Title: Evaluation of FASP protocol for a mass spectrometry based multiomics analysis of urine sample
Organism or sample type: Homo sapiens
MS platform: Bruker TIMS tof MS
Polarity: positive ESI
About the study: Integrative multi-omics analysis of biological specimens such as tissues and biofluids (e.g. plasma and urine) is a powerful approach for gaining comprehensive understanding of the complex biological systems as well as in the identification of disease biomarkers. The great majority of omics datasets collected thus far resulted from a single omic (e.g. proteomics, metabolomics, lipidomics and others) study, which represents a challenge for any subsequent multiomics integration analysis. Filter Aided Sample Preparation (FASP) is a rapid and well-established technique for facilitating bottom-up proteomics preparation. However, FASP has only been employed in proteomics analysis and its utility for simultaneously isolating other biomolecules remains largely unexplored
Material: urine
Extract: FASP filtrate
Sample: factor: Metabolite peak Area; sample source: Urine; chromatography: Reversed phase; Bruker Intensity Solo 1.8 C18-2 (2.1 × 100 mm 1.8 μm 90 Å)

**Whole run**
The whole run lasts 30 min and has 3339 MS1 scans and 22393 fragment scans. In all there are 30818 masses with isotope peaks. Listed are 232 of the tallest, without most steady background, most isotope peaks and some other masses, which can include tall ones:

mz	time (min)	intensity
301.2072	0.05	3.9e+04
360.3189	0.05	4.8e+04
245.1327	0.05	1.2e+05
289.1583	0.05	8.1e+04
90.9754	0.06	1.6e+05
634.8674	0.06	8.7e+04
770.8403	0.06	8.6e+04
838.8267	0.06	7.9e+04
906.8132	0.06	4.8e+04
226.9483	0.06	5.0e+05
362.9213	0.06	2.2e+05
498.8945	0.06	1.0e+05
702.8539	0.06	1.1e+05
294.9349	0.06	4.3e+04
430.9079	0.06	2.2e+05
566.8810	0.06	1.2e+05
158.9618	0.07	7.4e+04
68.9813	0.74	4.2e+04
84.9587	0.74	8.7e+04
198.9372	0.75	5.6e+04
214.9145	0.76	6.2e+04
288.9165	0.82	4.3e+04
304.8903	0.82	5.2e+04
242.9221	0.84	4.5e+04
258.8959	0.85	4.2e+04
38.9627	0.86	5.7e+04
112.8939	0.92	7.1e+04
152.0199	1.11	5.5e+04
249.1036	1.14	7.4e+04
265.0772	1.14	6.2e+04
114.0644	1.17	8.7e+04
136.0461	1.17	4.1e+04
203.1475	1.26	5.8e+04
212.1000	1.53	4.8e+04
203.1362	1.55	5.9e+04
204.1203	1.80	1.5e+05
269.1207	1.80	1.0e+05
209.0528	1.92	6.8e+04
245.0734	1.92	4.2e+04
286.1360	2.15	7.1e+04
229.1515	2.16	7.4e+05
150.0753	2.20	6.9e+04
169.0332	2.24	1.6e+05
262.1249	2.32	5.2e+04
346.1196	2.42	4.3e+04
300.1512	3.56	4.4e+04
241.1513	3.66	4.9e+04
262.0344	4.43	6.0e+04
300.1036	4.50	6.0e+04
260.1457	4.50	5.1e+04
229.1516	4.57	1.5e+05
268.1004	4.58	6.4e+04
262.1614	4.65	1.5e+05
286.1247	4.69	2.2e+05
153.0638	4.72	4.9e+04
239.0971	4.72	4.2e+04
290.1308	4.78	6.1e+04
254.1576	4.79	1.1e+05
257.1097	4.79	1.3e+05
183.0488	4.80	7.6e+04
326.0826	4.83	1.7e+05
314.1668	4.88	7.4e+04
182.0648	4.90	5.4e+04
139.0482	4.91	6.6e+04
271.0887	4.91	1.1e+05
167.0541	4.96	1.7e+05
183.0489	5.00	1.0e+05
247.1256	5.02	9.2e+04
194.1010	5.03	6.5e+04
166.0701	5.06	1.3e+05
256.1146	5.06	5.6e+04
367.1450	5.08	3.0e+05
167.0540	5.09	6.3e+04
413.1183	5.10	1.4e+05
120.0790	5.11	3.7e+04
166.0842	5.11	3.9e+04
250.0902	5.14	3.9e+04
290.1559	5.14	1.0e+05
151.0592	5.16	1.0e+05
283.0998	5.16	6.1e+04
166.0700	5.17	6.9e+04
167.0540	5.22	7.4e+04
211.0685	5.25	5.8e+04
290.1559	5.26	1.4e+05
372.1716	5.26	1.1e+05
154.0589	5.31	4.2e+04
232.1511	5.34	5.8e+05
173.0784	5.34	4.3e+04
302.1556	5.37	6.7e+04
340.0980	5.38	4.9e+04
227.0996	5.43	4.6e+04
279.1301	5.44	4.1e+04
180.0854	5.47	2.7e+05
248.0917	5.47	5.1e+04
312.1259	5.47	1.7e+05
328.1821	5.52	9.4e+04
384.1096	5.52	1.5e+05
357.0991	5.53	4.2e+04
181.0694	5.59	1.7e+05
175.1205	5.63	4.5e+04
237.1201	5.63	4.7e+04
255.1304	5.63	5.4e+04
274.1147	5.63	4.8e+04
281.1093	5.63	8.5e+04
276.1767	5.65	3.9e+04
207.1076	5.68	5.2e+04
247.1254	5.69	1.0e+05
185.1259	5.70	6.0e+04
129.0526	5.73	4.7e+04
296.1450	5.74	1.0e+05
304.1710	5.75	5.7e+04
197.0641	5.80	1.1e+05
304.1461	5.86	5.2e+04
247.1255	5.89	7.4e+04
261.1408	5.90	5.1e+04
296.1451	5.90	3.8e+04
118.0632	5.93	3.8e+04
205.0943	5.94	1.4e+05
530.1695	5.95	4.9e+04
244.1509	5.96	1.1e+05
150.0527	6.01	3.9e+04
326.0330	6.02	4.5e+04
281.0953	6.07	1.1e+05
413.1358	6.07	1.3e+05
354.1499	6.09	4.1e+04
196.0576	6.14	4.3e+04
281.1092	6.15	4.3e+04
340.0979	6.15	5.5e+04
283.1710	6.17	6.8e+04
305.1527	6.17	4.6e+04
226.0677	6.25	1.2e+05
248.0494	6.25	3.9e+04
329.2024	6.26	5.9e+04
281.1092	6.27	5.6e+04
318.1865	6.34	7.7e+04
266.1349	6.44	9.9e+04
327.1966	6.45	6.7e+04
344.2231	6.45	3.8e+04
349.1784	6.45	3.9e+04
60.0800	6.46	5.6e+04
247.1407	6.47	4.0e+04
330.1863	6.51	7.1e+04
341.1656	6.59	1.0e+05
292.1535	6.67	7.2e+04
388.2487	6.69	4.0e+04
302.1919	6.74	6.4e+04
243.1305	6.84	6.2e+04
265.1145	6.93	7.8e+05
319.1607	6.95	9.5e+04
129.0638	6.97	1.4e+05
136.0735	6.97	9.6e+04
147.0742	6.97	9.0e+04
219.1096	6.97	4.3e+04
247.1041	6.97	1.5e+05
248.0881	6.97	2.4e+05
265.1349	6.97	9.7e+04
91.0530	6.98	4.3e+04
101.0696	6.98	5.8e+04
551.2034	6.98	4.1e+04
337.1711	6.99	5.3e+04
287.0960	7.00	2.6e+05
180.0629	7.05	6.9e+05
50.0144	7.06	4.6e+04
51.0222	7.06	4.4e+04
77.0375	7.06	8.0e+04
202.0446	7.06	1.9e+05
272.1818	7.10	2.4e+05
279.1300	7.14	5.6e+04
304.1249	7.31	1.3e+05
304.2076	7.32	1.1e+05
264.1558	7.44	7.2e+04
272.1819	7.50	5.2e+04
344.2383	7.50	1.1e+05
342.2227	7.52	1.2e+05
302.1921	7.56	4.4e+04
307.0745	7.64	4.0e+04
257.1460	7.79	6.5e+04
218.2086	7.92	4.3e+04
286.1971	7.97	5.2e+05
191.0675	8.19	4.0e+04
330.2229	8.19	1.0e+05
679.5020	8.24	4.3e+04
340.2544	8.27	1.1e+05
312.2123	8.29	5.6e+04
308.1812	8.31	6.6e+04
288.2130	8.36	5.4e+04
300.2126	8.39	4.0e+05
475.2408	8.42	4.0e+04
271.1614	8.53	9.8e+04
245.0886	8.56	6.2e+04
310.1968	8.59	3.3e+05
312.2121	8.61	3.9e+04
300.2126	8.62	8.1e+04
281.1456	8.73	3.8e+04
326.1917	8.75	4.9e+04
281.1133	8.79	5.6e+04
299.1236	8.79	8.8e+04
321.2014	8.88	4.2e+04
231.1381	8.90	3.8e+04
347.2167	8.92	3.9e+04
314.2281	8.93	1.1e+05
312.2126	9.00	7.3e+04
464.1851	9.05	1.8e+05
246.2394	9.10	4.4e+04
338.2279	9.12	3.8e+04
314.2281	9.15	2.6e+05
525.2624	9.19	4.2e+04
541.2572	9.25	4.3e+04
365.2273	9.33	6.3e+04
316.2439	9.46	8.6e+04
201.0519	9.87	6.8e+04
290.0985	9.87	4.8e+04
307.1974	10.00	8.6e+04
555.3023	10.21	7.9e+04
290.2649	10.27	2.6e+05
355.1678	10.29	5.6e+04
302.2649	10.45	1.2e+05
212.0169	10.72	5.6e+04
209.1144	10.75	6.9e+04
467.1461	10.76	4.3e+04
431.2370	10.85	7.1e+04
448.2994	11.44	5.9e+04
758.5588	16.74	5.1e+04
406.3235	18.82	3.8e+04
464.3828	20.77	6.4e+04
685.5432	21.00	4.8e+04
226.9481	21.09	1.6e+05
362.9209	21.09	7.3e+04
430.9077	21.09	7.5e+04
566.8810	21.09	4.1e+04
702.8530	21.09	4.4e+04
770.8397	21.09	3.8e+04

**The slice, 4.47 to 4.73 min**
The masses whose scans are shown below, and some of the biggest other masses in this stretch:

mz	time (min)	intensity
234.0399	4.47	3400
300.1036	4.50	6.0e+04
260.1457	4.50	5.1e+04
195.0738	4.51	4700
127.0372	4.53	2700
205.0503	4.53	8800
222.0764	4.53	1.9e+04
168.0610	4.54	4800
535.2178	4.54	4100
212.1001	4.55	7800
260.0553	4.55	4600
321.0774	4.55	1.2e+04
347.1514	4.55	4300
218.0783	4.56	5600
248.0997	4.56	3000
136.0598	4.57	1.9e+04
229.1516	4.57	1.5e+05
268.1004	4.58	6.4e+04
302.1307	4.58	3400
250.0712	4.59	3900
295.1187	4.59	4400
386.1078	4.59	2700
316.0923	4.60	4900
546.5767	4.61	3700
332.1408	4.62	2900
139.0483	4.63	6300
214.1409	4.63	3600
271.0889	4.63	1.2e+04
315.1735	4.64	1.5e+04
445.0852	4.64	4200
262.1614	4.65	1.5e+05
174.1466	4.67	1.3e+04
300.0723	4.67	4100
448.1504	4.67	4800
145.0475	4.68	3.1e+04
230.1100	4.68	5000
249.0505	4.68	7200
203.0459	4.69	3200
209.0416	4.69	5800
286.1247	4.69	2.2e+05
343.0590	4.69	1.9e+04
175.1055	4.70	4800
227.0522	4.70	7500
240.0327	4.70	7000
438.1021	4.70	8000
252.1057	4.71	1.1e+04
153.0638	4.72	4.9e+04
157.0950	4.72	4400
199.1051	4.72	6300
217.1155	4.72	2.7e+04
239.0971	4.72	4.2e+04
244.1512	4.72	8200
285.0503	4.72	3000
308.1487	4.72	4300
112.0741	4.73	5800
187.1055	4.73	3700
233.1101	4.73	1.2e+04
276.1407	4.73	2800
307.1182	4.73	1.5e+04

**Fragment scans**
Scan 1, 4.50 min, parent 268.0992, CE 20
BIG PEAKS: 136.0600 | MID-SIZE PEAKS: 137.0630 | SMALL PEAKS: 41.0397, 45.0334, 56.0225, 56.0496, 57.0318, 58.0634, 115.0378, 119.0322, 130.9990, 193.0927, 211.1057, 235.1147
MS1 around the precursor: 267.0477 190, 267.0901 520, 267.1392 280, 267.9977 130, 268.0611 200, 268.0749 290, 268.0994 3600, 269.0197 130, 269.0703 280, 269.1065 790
Tentatively Adenosine, Nc1ncnc2c1ncn2C1OC(CO)C(O)C1O or a related isomer (C10H13N5O4, [M+H]+). A better scan would help confirm this.
Ranked candidates for C10H13N5O4 [M+H]+:
- Adenosine, Nc1ncnc2c1ncn2C1OC(CO)C(O)C1O 0.19
- not listed 0.81
Peak formulas, by exact mass:
- m/z 119.0322 C4H7O4+
- m/z 115.0378 C5H7O3+
- m/z 58.0634 C3H8N+
- m/z 56.0496 C3H6N+
- m/z 45.0334 C2H5O+
- m/z 41.0397 C3H5+

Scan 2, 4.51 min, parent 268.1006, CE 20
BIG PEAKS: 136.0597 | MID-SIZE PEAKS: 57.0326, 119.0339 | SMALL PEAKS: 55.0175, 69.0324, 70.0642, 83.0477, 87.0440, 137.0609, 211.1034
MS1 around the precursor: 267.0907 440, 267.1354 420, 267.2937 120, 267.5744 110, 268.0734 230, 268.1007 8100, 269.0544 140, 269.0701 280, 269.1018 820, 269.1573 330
Likely Adenosine, Nc1ncnc2c1ncn2C1OC(CO)C(O)C1O (C10H13N5O4, [M+H]+).
Ranked candidates for C10H13N5O4 [M+H]+:
- Adenosine, Nc1ncnc2c1ncn2C1OC(CO)C(O)C1O 0.72
- not listed 0.28
Peak formulas, by exact mass:
- m/z 87.0440 C4H7O2+
- m/z 83.0477 C5H7O+
- m/z 70.0642 C4H8N+
- m/z 69.0324 C4H5O+
- m/z 57.0326 C3H5O+
- m/z 55.0175 C3H3O+

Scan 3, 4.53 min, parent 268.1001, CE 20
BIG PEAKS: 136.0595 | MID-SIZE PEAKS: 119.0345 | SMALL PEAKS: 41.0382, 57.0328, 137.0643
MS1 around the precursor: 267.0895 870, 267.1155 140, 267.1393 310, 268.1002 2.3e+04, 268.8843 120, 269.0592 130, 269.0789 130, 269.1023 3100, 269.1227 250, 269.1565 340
Likely Adenosine, Nc1ncnc2c1ncn2C1OC(CO)C(O)C1O (C10H13N5O4, [M+H]+). Class: Purine nucleosides.
Ranked candidates for C10H13N5O4 [M+H]+:
- Adenosine, Nc1ncnc2c1ncn2C1OC(CO)C(O)C1O 0.80
- not listed 0.20
Peak formulas, by exact mass:
- m/z 57.0328 C3H5O+
- m/z 41.0382 C3H5+

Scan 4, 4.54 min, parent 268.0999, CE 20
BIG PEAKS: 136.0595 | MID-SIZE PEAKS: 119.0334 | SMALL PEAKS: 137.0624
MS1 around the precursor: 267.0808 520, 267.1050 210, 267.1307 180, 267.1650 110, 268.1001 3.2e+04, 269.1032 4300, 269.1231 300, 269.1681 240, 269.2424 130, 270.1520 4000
Likely Adenosine, Nc1ncnc2c1ncn2C1OC(CO)C(O)C1O (C10H13N5O4, [M+H]+). Class: Purine nucleosides.
Ranked candidates for C10H13N5O4 [M+H]+:
- Adenosine, Nc1ncnc2c1ncn2C1OC(CO)C(O)C1O 0.81
- not listed 0.19

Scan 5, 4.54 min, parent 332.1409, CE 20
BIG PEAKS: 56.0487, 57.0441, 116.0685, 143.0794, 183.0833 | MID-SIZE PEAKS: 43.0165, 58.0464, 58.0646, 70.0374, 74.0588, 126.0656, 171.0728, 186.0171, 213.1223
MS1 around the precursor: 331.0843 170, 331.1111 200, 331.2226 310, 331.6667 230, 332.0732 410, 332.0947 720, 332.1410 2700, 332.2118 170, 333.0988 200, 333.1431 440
Low-mass fragments fit 116.0685 C5H10NO2+, 74.0588 C3H8NO+, 58.0646 C3H8N+, 57.0441 C2H5N2+, 56.0487 C3H6N+, 43.0165 C2H3O+. Formula candidates: C11H23N3NaO7+ 0.09.

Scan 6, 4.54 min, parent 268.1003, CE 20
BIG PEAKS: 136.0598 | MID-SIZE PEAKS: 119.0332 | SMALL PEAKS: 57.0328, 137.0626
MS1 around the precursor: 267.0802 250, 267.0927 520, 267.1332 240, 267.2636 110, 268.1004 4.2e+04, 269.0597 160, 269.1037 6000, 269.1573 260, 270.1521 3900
Likely Adenosine, Nc1ncnc2c1ncn2C1OC(CO)C(O)C1O (C10H13N5O4, [M+H]+). Class: Purine nucleosides.
Ranked candidates for C10H13N5O4 [M+H]+:
- Adenosine, Nc1ncnc2c1ncn2C1OC(CO)C(O)C1O 0.89
- not listed 0.11
Peak formulas, by exact mass:
- m/z 57.0328 C3H5O+

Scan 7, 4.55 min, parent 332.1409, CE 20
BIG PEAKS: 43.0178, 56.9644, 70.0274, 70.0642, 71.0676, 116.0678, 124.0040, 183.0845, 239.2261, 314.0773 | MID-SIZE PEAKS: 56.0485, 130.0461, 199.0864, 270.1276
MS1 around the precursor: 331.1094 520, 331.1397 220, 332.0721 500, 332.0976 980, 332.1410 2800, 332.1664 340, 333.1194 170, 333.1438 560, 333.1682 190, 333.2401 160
Low-mass fragments fit 70.0642 C4H8N+, 70.0274 C3H4NO+, 56.0485 C3H6N+, 43.0178 C2H3O+. Possible markers: 70.0642 (proline immonium).

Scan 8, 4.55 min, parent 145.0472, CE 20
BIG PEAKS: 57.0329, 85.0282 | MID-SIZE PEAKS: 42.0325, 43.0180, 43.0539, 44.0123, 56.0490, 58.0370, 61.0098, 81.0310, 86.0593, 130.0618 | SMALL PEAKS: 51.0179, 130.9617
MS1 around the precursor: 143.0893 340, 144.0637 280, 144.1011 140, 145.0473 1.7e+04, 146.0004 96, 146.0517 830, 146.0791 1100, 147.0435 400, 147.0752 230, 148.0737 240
The ion is C6H9O4+. A better scan would help confirm this.
Peak formulas, by exact mass:
- m/z 85.0282 C4H5O2+ (loss of C2H4O2)
- m/z 57.0329 C3H5O+ (loss of C3H4O3)
- m/z 43.0539 C3H7+
- m/z 43.0180 C2H3O+

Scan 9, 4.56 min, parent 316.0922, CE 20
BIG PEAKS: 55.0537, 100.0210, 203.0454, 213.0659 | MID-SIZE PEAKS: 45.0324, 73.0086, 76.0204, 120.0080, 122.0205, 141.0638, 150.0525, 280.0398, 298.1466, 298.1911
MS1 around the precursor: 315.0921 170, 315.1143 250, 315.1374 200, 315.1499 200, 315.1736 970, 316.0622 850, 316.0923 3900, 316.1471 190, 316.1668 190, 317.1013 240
Low-mass fragments fit 55.0537 C4H7+, 45.0324 C2H5O+.

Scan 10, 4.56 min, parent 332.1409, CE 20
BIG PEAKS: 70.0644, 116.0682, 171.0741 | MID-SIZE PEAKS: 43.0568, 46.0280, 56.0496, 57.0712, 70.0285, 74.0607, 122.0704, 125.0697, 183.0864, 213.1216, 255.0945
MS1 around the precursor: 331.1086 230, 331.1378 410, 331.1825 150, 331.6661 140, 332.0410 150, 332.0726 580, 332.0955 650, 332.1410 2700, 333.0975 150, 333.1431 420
Low-mass fragments fit 116.0682 C5H10NO2+, 74.0607 C3H8NO+, 70.0644 C4H8N+, 70.0285 C3H4NO+, 57.0712 C4H9+, 56.0496 C3H6N+. Possible markers: 70.0644 (proline immonium). Formula candidates: C11H23N3NaO7+ 0.10.

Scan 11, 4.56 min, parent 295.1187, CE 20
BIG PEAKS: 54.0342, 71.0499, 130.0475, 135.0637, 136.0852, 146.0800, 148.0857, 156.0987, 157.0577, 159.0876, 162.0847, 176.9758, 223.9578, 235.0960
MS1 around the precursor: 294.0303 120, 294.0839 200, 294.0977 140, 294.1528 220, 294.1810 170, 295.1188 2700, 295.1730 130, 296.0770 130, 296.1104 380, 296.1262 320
Mass differences fit C2H4O2 to 235.0960. Low-mass fragments fit 146.0800 C6H12NO3+, 54.0342 C3H4N+.

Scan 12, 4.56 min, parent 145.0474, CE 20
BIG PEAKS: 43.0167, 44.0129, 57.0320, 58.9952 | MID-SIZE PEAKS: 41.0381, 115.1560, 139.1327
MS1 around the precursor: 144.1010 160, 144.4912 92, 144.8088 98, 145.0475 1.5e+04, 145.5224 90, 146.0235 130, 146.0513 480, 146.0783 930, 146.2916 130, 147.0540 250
The ion is C6H9O4+. A better scan would help confirm this. Much of the strong signal is not assigned to this ion.

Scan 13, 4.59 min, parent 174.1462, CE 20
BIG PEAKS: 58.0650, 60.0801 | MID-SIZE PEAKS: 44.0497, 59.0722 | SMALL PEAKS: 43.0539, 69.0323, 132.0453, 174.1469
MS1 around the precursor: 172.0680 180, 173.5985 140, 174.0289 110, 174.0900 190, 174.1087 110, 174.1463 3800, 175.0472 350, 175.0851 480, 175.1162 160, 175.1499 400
The ion is C9H20NO2+.
Peak formulas, by exact mass:
- m/z 174.1469 C9H20NO2+ (precursor)
- m/z 69.0323 C4H5O+
- m/z 60.0801 C3H10N+
- m/z 58.0650 C3H8N+
- m/z 44.0497 C2H6N+
- m/z 43.0539 C3H7+

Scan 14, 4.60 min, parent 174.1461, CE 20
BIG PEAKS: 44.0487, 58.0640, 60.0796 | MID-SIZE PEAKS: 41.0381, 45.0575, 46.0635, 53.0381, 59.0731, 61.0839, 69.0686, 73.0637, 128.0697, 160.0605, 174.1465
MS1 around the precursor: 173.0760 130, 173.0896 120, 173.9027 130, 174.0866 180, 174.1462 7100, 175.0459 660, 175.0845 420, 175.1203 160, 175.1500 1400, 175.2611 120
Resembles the [M+H]+ spectrum of Valine betaine (CC(C)C(C(=O)[O-])[N+](C)(C)C, m/z 160.1332); the precursor differs by +CH2. 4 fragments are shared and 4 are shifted. So [M+H]+ of C9H19NO2. The link is tentative.
Peak formulas, by exact mass:
- m/z 174.1465 C9H20NO2+ (precursor)
- m/z 73.0637 C4H9O+
- m/z 69.0686 C5H9+
- m/z 60.0796 C3H10N+
- m/z 58.0640 C3H8N+
- m/z 53.0381 C4H5+
- m/z 44.0487 C2H6N+

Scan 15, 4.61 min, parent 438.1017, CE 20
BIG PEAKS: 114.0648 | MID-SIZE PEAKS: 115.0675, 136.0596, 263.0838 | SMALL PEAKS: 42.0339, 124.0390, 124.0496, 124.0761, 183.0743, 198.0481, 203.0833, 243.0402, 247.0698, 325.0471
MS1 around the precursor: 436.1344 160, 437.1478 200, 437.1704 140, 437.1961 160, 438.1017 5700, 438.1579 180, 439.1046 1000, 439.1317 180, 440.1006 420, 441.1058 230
Low-mass fragments fit 42.0339 C2H4N+.

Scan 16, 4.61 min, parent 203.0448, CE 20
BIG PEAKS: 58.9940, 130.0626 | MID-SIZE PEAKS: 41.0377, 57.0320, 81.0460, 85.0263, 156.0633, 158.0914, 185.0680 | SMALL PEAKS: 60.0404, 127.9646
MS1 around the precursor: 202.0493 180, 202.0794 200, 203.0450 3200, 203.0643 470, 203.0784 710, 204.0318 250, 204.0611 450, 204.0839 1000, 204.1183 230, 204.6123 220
Low-mass fragments fit 81.0460 C4H5N2+, 57.0320 C3H5O+, 41.0377 C3H5+. Formula candidates: C7H11N2O3S+ 0.15.

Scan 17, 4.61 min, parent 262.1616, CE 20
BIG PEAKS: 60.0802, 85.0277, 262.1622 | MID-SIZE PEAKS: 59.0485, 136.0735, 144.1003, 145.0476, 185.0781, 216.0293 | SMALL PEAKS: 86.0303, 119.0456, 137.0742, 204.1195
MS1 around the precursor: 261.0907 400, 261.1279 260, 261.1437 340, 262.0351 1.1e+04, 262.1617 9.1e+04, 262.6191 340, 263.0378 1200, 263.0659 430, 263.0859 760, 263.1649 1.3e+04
Tentatively the lipid CAR 5:0;O (C12H23NO5, [M+H]+).
Peak formulas, by exact mass:
- m/z 262.1622 C12H24NO5+ (precursor)
- m/z 185.0781 C9H13O4+
- m/z 145.0476 C6H9O4+
- m/z 144.1003 C7H14NO2+
- m/z 136.0735 C8H10NO+
- m/z 85.0277 C4H5O2+
- m/z 60.0802 C3H10N+
- m/z 59.0485 C3H7O+

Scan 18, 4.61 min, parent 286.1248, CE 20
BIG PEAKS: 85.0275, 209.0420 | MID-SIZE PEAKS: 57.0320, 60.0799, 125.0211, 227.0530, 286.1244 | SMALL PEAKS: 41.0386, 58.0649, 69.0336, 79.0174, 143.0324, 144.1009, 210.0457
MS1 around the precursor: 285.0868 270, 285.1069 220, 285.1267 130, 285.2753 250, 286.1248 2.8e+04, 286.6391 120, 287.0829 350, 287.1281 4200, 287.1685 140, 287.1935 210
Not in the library, but it fragments like CAR 6:1;O2 offset by -4.0313 = -H4. 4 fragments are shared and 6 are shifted. Formula C13H19NO6, [M+H]+. The link is tentative.
Peak formulas, by exact mass:
- m/z 286.1244 C13H20NO6+ (precursor)
- m/z 227.0530 C10H11O6+ (loss of C3H9N)
- m/z 209.0420 C10H9O5+
- m/z 144.1009 C7H14NO2+
- m/z 125.0211 C6H5O3+
- m/z 85.0275 C4H5O2+
- m/z 79.0174 C5H3O+
- m/z 60.0799 C3H10N+
- m/z 57.0320 C3H5O+

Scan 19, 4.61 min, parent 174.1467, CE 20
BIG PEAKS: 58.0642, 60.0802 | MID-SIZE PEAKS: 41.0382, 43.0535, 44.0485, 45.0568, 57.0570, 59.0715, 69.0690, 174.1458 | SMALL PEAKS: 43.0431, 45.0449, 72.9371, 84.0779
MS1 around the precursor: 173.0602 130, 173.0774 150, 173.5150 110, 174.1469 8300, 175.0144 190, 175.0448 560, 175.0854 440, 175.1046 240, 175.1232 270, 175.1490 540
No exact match. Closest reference: Valine betaine, CC(C)C(C(=O)[O-])[N+](C)(C)C ([M+H]+ 160.1332), shifted by +14.0157 (+CH2). (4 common, 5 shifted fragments) So [M+H]+ of C9H19NO2. The link is tentative.
Peak formulas, by exact mass:
- m/z 69.0690 C5H9+
- m/z 60.0802 C3H10N+
- m/z 58.0642 C3H8N+
- m/z 44.0485 C2H6N+
- m/z 43.0535 C3H7+

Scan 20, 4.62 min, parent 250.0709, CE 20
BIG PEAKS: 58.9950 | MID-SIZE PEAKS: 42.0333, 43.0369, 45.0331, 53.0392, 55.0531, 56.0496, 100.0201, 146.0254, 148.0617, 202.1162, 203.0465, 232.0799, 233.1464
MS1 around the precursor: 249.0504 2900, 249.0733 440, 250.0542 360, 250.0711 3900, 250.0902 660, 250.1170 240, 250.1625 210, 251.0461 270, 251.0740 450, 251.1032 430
Low-mass fragments fit 56.0496 C3H6N+, 55.0531 C4H7+, 53.0392 C4H5+, 45.0331 C2H5O+, 42.0333 C2H4N+.

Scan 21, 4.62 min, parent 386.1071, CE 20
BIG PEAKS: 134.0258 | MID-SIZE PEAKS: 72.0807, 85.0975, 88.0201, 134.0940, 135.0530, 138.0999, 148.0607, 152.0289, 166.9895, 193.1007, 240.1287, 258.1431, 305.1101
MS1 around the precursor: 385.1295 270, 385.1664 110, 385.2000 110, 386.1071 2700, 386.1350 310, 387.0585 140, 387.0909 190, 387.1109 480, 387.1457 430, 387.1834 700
[M+H]+ of C14H19N5O6S; best candidate, uncertain: NC(CCSCC1OC(n2cnc3c(O)ncnc32)C(O)C1O)C(=O)O. A better scan would help confirm this.
Ranked candidates for C14H19N5O6S [M+H]+:
- NC(CCSCC1OC(n2cnc3c(O)ncnc32)C(O)C1O)C(=O)O 0.62
- not listed 0.38
Peak formulas, by exact mass:
- m/z 258.1431 C11H20N3O4+
- m/z 134.0940 C9H12N+
- m/z 134.0258 C4H8NO2S+
- m/z 88.0201 C3H6NS+
- m/z 72.0807 C4H10N+

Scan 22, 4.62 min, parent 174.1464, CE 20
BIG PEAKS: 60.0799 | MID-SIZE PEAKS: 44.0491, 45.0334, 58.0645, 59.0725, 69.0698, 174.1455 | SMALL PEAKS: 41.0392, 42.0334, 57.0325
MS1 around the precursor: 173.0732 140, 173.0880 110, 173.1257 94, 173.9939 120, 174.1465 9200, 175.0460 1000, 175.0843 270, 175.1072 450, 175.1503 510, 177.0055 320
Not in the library, but it fragments like Valine betaine (CC(C)C(C(=O)[O-])[N+](C)(C)C) offset by +14.0157 = +CH2. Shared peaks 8, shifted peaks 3. So [M+H]+ of C9H19NO2. Treat the relationship as a lead only.
Peak formulas, by exact mass:
- m/z 69.0698 C5H9+
- m/z 60.0799 C3H10N+
- m/z 58.0645 C3H8N+
- m/z 57.0325 C3H5O+
- m/z 45.0334 C2H5O+
- m/z 44.0491 C2H6N+

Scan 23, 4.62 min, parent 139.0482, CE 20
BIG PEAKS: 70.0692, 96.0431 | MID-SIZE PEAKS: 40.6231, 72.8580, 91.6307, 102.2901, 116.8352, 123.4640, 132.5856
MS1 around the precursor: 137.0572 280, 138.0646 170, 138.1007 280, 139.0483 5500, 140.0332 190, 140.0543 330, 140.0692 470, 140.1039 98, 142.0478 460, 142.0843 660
Best ion formula, uncertain: C6H7N2O2+. A better scan would help confirm this. Much of the strong signal is not assigned to this ion.

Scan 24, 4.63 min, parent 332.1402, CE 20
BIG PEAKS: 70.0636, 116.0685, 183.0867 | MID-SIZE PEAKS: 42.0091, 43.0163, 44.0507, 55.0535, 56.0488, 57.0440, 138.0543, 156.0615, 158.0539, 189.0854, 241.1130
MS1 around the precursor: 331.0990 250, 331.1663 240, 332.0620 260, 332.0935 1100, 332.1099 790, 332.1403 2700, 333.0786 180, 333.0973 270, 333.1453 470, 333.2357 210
Low-mass fragments fit 116.0685 C5H10NO2+, 70.0636 C4H8N+, 57.0440 C2H5N2+, 56.0488 C3H6N+, 55.0535 C4H7+, 44.0507 C2H6N+, 43.0163 C2H3O+. Possible markers: 70.0636 (proline immonium). Formula candidates: C11H23N3NaO7+ 0.08.

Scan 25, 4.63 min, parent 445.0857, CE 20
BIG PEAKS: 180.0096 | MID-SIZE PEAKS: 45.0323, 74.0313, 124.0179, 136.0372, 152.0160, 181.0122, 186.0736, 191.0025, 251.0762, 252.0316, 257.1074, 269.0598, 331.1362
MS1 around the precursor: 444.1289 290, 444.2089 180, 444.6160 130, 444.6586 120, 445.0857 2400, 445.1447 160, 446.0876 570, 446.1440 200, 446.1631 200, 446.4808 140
Low-mass fragments fit 45.0323 C2H5O+. Formula candidates: C21H21N2O5S2+ 0.10.

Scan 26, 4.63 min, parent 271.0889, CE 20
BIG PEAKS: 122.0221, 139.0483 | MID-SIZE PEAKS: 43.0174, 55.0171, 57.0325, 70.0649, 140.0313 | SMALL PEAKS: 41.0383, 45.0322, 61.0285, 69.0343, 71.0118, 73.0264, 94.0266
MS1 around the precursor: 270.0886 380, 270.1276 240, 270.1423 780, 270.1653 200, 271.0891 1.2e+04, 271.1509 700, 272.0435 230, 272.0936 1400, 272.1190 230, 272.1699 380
C11H15N2O6+; most likely C11H14N2O6 as [M+H]+. No structure assigned.
Peak formulas, by exact mass:
- m/z 139.0483 C6H7N2O2+
- m/z 122.0221 C6H4NO2+
- m/z 94.0266 C5H4NO+
- m/z 73.0264 C3H5O2+
- m/z 71.0118 C3H3O2+
- m/z 70.0649 C4H8N+
- m/z 69.0343 C4H5O+
- m/z 61.0285 C2H5O2+
- m/z 57.0325 C3H5O+
- m/z 55.0171 C3H3O+
- m/z 45.0322 C2H5O+
- m/z 43.0174 C2H3O+
- m/z 41.0383 C3H5+

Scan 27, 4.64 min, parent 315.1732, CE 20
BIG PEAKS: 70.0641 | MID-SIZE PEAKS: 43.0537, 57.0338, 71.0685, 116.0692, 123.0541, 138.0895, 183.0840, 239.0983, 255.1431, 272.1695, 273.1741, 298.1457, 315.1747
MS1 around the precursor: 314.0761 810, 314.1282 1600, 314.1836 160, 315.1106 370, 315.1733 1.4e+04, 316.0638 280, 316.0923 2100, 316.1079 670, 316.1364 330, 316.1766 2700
Mass differences fit NH3 to 298.1457, HNCO to 272.1695. Low-mass fragments fit 116.0692 C5H10NO2+, 70.0641 C4H8N+, 57.0338 C3H5O+, 43.0537 C3H7+. Possible markers: 70.0641 (proline immonium). Formula candidates: C15H27N2O3S+ 0.30.

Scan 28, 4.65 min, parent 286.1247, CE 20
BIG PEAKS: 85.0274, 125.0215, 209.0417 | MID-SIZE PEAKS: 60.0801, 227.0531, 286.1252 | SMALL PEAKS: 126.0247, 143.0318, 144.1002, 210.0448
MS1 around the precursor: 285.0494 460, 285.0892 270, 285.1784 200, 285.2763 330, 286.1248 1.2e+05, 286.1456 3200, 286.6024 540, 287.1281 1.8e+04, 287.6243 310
[M+H]+ of C13H19NO6; best candidate, uncertain: 5-hydroxymethyl-2-furoylcarnitine, C[N+](C)(C)CC(CC(=O)[O-])OC(=O)c1ccc(CO)o1.
Ranked candidates for C13H19NO6 [M+H]+:
- 5-hydroxymethyl-2-furoylcarnitine, C[N+](C)(C)CC(CC(=O)[O-])OC(=O)c1ccc(CO)o1 0.51
- C=C(C(=C)C(=O)OC(CC(=O)[O-])C[N+](C)(C)C)C(=O)O 0.06
- not listed 0.43
Peak formulas, by exact mass:
- m/z 286.1252 C13H20NO6+ (precursor)
- m/z 227.0531 C10H11O6+ (loss of C3H9N)
- m/z 209.0417 C10H9O5+
- m/z 144.1002 C7H14NO2+
- m/z 143.0318 C6H7O4+
- m/z 125.0215 C6H5O3+
- m/z 85.0274 C4H5O2+
- m/z 60.0801 C3H10N+

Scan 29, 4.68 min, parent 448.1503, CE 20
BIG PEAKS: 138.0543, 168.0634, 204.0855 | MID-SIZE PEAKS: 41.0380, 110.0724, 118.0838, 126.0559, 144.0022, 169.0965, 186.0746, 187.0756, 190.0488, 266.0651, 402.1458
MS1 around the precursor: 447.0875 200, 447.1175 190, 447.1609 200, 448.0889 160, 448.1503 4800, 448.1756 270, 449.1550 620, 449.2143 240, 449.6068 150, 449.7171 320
Mass differences fit CH2O2 to 402.1458. Formula candidates: C21H26N3O6S+ 0.60; C17H26N3O11+ 0.21. The first would be C21H25N3O6S as [M+H]+. Assuming C21H26N3O6S+: fragments: 402.1458 C20H24N3O4S+, 190.0488 C10H8NO3+, 186.0746 C8H12NO4+, 169.0965 C8H13N2O2+, 168.0634 C8H10NO3+, 144.0022 C3H2N3O4+, 138.0543 C7H8NO2+, 126.0559 C6H8NO2+, 118.0838 C5H12NO2+, 41.0380 C3H5+.

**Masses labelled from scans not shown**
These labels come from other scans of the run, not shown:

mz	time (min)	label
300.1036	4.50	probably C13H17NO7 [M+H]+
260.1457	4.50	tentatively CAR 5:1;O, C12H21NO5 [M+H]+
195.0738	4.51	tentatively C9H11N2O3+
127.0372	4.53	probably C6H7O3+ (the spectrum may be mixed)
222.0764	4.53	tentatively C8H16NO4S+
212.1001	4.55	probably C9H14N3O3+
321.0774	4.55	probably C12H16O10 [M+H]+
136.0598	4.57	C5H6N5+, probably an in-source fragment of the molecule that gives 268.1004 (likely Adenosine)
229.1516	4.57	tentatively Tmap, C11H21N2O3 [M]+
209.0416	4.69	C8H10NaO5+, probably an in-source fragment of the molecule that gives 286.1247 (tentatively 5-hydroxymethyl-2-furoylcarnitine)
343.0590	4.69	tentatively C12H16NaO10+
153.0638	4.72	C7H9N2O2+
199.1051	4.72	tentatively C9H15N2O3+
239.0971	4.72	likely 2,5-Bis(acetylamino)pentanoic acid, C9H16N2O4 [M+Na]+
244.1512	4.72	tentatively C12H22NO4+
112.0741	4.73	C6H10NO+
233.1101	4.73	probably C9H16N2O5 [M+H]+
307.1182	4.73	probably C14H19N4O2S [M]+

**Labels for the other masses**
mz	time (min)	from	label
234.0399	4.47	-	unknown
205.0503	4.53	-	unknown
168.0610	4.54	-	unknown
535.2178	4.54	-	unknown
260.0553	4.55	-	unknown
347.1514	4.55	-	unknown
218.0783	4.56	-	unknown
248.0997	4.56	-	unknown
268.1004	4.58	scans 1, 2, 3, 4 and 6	likely Adenosine, C10H13N5O4 [M+H]+
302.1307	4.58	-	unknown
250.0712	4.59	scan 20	unknown
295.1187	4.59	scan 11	unknown
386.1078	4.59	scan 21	tentatively NC(CCSCC1OC(n2cnc3c(O)ncnc32)C(O)C1O)C(=O)O, C14H19N5O6S [M+H]+
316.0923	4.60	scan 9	unknown
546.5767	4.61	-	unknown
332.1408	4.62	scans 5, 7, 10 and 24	unknown
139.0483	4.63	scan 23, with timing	C6H7N2O2+, probably an in-source fragment of the molecule that gives 271.0889 (C11H14N2O6)
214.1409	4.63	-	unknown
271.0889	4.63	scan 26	probably C11H14N2O6 [M+H]+
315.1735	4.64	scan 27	unknown
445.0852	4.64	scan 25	unknown
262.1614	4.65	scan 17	tentatively CAR 5:0;O, C12H23NO5 [M+H]+
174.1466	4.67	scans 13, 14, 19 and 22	probably C9H19NO2 [M+H]+
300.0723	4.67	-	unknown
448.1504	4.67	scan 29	unknown
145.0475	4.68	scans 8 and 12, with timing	C6H9O4+, probably an in-source fragment of the molecule that gives 262.1614 (tentatively CAR 5:0;O)
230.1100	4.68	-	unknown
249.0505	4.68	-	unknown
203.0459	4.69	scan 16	unknown
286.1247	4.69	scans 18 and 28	tentatively 5-hydroxymethyl-2-furoylcarnitine, C13H19NO6 [M+H]+
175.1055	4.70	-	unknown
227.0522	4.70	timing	probably an in-source fragment of the molecule that gives 286.1247 (tentatively 5-hydroxymethyl-2-furoylcarnitine)
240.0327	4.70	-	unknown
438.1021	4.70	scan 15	unknown
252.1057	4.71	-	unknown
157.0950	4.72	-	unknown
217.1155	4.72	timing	probably [M+H]+ of the molecule that gives 239.0971 (likely 2,5-Bis(acetylamino)pentanoic acid)
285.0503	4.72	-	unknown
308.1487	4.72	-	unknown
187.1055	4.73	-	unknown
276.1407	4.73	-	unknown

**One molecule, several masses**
- At 4.58 min, 2 masses probably come from one molecule, likely Adenosine (C10H13N5O4): 268.1004 [M+H]+ and 136.0598 fragment.
- At 4.63 min, 2 masses probably come from one molecule, C11H14N2O6: 271.0889 [M+H]+ and 139.0483 fragment.
- At 4.65 min, 2 masses probably come from one molecule, tentatively CAR 5:0;O (C12H23NO5): 262.1614 [M+H]+ and 145.0475 fragment.
- At 4.69 min, 3 masses probably come from one molecule, tentatively 5-hydroxymethyl-2-furoylcarnitine (C13H19NO6): 286.1247 [M+H]+, 209.0416 fragment and 227.0522 fragment.
- At 4.72 min, 2 masses probably come from one molecule, likely 2,5-Bis(acetylamino)pentanoic acid (C9H16N2O4): 239.0971 [M+Na]+ and 217.1155 [M+H]+.